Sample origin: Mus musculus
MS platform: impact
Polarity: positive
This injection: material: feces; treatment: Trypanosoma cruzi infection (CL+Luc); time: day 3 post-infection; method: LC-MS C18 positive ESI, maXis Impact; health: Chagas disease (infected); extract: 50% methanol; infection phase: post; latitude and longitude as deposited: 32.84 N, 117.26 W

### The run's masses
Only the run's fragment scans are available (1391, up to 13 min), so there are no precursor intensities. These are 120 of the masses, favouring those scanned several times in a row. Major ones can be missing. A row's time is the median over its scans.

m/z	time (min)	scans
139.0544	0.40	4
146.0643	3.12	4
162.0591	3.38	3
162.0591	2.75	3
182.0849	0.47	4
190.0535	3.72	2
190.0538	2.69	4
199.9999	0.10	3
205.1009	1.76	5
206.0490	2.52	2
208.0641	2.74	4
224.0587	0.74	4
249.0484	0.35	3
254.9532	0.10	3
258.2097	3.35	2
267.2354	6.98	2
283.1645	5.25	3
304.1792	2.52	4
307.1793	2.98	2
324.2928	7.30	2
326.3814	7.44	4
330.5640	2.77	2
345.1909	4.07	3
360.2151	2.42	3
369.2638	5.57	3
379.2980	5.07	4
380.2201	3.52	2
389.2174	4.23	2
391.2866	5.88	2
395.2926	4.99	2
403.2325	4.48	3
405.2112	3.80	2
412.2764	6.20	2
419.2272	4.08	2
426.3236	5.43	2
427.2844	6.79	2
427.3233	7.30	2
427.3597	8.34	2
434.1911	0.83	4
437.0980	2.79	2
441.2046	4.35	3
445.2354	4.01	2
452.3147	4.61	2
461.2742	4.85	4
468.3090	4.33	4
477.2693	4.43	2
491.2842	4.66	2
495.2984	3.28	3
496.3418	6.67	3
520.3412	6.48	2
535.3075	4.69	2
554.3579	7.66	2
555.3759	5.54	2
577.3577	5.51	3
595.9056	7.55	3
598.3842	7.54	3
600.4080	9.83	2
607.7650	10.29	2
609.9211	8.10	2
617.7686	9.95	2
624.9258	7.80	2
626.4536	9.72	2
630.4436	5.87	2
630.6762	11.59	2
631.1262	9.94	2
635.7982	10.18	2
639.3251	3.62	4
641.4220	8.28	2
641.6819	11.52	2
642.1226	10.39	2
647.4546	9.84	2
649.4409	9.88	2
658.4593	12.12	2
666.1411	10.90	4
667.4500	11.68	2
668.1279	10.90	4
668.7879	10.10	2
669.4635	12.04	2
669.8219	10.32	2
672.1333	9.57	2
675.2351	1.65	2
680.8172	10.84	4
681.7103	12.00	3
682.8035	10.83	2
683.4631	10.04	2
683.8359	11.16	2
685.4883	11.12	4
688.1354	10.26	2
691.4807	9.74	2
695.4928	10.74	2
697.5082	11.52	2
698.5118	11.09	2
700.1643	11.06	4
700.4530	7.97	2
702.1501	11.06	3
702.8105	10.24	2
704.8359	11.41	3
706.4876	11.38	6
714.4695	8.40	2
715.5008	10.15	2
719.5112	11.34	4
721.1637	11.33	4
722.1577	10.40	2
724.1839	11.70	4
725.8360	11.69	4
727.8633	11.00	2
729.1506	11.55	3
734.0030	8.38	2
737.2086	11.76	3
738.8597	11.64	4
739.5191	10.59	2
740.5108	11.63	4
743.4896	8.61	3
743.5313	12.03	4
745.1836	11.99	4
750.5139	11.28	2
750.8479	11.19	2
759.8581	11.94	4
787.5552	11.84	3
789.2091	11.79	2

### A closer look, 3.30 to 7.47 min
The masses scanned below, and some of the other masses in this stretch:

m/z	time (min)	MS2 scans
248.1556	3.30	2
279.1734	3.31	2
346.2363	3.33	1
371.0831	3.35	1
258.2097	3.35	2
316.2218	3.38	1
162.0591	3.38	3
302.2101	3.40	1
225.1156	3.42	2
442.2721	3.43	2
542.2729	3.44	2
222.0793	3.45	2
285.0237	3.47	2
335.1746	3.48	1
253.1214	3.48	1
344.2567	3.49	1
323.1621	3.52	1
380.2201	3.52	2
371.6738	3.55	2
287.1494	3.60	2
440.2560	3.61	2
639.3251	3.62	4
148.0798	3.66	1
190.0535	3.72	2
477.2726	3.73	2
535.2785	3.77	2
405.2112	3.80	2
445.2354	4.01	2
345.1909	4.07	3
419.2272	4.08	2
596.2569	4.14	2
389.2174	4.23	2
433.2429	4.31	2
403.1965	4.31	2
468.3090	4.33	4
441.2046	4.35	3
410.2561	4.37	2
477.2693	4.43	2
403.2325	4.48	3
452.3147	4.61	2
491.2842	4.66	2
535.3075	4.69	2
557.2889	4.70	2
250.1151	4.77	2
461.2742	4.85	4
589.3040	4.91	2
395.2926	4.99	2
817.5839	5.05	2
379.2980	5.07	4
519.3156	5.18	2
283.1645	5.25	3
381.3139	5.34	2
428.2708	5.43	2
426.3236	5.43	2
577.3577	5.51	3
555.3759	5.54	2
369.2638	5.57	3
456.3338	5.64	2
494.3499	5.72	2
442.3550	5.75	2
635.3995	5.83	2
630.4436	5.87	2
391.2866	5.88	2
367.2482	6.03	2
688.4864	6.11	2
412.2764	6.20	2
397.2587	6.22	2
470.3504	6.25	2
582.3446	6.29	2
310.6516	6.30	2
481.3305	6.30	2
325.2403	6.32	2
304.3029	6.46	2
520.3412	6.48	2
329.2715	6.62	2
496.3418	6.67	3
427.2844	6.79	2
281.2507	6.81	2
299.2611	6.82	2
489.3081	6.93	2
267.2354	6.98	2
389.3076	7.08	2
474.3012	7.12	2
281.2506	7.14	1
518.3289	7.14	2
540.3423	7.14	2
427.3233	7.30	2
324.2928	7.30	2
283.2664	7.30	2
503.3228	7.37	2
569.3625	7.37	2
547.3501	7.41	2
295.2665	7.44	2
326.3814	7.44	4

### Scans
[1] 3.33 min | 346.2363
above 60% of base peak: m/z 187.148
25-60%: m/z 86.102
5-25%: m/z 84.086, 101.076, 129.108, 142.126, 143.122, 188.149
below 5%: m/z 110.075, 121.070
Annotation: Best ion formula, uncertain: C16H32N3O5+. A better scan would help confirm this.

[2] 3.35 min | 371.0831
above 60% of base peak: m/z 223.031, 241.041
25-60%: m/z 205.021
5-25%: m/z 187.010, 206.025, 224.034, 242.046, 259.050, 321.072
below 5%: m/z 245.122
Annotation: Reads as metal adduct ion. Confidence 0.79.

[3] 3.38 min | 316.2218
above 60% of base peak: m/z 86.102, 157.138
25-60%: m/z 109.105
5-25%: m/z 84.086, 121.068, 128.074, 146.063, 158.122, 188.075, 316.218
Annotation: Unassigned.

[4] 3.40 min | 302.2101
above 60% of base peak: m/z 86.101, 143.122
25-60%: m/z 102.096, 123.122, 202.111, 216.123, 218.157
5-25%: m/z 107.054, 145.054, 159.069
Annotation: Best ion formula, uncertain: C14H28N3O4+. A better scan would help confirm this. Much of the strong signal is not assigned to this ion.

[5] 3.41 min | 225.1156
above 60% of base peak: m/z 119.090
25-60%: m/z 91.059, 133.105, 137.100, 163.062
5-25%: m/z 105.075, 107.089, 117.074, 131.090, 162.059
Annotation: Not annotated.

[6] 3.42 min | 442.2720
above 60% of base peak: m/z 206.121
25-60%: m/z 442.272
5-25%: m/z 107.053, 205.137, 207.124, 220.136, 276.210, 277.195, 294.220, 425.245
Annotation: Likely formula C25H35N3O4 ([M+H]+, ion C25H36N3O4+). Confidence 0.88. Class: Phenols.
Possible structures for C25H35N3O4 [M+H]+ (probability):
NCCCCN(CCCNC(=O)CCc1ccc(O)cc1)C(=O)CCc1ccc(O)cc1 (in silico): 0.11
O=C(CCc1ccc(O)cc1)NCCCCNCCCNC(=O)CCc1ccc(O)cc1 (in silico): 0.05
something else: 0.84
Assigned peaks:
205.137: C12H17N2O+
206.121: C12H16NO2+
220.136: C13H18NO2+
276.210: C16H26N3O+
277.195: C16H25N2O2+
294.220: C16H28N3O2+
442.272: C25H36N3O4+ precursor

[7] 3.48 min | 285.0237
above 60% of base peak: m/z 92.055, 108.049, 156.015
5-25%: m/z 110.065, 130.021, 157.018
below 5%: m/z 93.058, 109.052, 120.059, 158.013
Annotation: [M+H]+ of C10H9ClN4O2S, probably Sulfachloropyridazine, Nc1ccc(S(=O)(=O)Nc2ccc(Cl)nn2)cc1. Much of the strong signal is not assigned to this ion.

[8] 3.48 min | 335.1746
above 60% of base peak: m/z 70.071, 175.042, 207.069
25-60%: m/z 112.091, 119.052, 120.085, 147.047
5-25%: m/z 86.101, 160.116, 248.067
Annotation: Best ion formula, uncertain: C16H23N4O4+. A better scan would help confirm this.

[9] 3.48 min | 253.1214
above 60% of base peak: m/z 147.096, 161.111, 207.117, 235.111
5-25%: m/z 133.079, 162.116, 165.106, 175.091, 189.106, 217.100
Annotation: Losses from the precursor: CH2O2 to 207.117, CH2O2 + H2O to 189.106.

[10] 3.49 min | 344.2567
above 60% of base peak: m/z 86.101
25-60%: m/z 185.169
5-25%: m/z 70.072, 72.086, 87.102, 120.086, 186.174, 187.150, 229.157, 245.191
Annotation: Best ion formula, uncertain: C17H34N3O4+. A better scan would help confirm this. Much of the strong signal is not assigned to this ion.

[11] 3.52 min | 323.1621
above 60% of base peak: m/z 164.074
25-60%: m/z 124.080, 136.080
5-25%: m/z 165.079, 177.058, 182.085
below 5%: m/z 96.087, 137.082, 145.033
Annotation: Composition C16H23N2O5+; not identified further. A better scan would help confirm this. Much of the strong signal is not assigned to this ion.

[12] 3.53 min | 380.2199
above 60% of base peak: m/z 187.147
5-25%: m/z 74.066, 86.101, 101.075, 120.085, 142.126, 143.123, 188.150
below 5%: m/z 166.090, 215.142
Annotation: Composition C19H30N3O5+; not identified further. A better scan would help confirm this.

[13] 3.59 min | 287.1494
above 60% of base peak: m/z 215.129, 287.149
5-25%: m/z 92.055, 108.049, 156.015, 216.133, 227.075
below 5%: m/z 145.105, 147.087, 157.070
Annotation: Best ion formula, uncertain: C12H24NaO6+. A better scan would help confirm this.

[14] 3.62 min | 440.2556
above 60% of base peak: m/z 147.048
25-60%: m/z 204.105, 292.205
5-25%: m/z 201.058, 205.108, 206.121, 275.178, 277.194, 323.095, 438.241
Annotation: Composition C25H34N3O4+; not identified further. A better scan would help confirm this. Much of the strong signal is not assigned to this ion.

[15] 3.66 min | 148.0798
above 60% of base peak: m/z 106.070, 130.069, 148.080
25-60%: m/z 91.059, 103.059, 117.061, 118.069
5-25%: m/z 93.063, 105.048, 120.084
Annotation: Likely formula C6H13NOS ([M+H]+, ion C6H14NOS+). A better scan would help confirm this. Confidence 0.77.
Assigned peaks:
91.059: C4H11S+ (C2H3NO lost)
103.059: C5H11S+ (CH3NO lost)
106.070: C4H12NS+ (C2H2O lost)
118.069: C5H12NS+ (CH2O lost)
148.080: C6H14NOS+ precursor

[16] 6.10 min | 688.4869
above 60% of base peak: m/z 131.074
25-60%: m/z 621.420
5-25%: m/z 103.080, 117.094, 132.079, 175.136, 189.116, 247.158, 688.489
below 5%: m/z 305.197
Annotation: Composition C33H70NO13+; not identified further. A better scan would help confirm this. Confidence 0.97.
Assigned peaks:
247.158: C12H23O5+
688.489: C33H70NO13+ precursor

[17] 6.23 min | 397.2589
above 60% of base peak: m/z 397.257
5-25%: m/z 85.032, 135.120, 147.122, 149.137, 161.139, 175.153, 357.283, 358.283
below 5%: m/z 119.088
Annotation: Not annotated.

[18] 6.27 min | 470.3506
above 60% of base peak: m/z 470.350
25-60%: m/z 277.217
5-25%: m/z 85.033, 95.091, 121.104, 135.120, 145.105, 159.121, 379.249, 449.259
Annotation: Not annotated.

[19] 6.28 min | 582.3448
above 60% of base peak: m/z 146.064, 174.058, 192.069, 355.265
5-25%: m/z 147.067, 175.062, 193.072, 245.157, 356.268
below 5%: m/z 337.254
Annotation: Composition C34H48NO7+; not identified further. A better scan would help confirm this.

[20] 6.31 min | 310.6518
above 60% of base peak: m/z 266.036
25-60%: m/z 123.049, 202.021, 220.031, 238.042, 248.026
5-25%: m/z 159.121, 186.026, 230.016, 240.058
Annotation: No confident match or formula.

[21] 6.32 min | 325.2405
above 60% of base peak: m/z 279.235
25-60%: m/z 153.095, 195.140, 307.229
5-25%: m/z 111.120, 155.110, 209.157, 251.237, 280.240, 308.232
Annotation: Best ion formula, uncertain: C19H33O4+. Confidence 0.74.
Assigned peaks:
195.140: C12H19O2+
279.235: C18H31O2+ (CH2O2 lost)
307.229: C19H31O3+ (H2O lost)

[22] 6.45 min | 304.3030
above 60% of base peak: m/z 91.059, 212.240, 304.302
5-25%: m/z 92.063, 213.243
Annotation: Composition C21H38N+; not identified further. A better scan would help confirm this.

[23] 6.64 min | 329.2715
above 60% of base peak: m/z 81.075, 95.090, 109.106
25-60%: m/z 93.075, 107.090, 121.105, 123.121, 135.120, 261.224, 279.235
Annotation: Composition C19H37O4+; not identified further. Much of the strong signal is not assigned to this ion.

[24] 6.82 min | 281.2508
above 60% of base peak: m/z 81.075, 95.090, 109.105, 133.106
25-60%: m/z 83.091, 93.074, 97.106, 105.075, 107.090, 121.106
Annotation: Composition C18H33O2+; not identified further. Much of the strong signal is not assigned to this ion.

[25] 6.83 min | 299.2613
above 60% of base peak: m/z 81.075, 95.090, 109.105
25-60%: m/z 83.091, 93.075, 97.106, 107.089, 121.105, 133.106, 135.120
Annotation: Best ion formula, uncertain: C18H35O3+. A better scan would help confirm this. Much of the strong signal is not assigned to this ion.

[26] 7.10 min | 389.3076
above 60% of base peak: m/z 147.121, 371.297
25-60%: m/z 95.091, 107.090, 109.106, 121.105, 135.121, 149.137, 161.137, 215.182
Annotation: Composition C25H41O3+; not identified further. A better scan would help confirm this. Much of the strong signal is not assigned to this ion.

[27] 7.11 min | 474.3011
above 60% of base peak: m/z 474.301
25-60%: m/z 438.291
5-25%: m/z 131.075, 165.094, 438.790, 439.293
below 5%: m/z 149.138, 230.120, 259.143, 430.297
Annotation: No annotation.

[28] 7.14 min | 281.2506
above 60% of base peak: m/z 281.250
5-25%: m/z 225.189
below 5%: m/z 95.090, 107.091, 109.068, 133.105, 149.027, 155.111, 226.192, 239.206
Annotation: Best ion formula, uncertain: C18H33O2+. A better scan would help confirm this.

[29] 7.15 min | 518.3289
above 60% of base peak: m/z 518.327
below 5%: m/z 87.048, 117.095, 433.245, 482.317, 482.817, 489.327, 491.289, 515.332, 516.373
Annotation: Best ion formula, uncertain: C26H49NO7P+. A better scan would help confirm this.

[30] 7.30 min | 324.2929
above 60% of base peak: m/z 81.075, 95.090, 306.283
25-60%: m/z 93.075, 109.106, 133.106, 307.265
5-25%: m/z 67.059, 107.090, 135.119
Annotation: Best ion formula, uncertain: C20H38NO2+. Much of the strong signal is not assigned to this ion.

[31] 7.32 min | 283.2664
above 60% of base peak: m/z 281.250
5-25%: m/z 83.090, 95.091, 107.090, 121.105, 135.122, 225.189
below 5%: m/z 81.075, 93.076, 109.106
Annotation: Best ion formula, uncertain: C18H35O2+.

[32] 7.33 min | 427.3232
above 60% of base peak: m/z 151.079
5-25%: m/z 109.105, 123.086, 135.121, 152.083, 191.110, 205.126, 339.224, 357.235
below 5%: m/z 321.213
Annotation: Best ion formula, uncertain: C28H43O3+. Much of the strong signal is not assigned to this ion.

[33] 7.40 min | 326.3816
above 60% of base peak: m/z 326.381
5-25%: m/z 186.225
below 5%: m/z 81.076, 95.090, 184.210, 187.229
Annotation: Best ion formula, uncertain: C22H48N+. A better scan would help confirm this.

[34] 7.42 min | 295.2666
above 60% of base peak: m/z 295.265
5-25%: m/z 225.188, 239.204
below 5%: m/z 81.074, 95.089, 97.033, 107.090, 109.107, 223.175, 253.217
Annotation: Best ion formula, uncertain: C19H35O2+.

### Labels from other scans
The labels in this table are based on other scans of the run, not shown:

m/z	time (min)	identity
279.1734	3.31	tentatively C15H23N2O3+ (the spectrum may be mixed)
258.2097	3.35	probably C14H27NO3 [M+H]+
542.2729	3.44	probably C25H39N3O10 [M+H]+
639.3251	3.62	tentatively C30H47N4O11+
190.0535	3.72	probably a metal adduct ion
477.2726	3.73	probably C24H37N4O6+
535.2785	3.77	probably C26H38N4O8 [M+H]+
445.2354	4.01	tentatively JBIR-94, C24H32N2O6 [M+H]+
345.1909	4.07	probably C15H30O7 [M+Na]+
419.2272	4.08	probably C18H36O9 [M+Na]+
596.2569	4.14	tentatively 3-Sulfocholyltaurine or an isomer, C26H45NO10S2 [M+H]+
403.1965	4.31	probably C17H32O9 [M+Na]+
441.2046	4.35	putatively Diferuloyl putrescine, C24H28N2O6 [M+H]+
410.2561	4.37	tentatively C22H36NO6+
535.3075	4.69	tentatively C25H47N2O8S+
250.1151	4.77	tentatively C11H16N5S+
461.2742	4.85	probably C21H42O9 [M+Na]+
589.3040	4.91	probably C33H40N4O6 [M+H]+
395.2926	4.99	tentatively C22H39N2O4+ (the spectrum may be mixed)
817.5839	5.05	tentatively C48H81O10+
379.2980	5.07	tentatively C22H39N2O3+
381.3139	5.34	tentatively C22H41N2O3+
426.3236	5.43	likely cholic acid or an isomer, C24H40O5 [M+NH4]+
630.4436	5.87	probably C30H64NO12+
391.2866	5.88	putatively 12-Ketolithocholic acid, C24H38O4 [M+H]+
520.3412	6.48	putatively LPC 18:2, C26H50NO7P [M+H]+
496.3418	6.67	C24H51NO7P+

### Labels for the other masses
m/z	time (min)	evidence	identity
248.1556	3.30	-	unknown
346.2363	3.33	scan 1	tentatively C16H32N3O5+
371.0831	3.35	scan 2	probably a metal adduct ion
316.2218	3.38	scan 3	unknown
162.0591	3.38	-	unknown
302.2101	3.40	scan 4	tentatively C14H28N3O4+ (the spectrum may be mixed)
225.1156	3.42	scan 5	unknown
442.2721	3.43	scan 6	probably C25H35N3O4 [M+H]+
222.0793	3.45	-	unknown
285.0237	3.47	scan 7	likely Sulfachloropyridazine, C10H9ClN4O2S [M+H]+ (the spectrum may be mixed), often an added standard
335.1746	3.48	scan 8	tentatively C16H23N4O4+
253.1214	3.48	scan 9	unknown
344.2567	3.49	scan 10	tentatively C17H34N3O4+ (the spectrum may be mixed)
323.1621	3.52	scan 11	probably C16H23N2O5+ (the spectrum may be mixed)
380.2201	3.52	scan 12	probably C19H30N3O5+
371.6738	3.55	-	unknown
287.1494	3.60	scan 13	tentatively C12H24NaO6+
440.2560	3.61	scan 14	probably C25H34N3O4+ (the spectrum may be mixed)
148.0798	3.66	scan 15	probably C6H13NOS [M+H]+
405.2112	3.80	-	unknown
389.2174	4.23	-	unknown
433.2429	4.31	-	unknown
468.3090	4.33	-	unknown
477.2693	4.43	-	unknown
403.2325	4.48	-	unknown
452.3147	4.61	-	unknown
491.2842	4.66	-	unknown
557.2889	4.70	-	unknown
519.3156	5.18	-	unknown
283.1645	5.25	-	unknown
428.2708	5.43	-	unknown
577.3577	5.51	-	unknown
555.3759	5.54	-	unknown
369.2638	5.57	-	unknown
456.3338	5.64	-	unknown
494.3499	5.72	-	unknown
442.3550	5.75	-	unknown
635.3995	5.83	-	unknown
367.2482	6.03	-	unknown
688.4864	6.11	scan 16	probably C33H70NO13+
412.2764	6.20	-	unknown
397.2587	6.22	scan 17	unknown
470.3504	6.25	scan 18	unknown
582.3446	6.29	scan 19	probably C34H48NO7+
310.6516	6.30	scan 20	unknown
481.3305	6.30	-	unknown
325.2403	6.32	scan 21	tentatively C19H33O4+
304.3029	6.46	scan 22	probably C21H38N+
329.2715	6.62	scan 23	probably C19H37O4+ (the spectrum may be mixed)
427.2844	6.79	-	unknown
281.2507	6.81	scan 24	probably C18H33O2+ (the spectrum may be mixed)
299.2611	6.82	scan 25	tentatively C18H35O3+ (the spectrum may be mixed)
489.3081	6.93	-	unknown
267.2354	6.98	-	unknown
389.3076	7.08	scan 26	probably C25H41O3+ (the spectrum may be mixed)
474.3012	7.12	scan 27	unknown
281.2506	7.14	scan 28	tentatively C18H33O2+
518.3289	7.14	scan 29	tentatively C26H49NO7P+
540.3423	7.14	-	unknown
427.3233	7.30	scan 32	tentatively C28H43O3+ (the spectrum may be mixed)
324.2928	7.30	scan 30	tentatively C20H38NO2+ (the spectrum may be mixed)
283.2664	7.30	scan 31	tentatively C18H35O2+
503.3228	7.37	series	likely an ethoxylated polymer, one of a series with steps of C2H4O
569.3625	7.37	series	likely an ethoxylated polymer, one of a series with steps of C2H4O
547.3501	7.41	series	likely an ethoxylated polymer, one of a series with steps of C2H4O
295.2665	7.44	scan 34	tentatively C19H35O2+
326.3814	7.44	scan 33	tentatively C22H48N+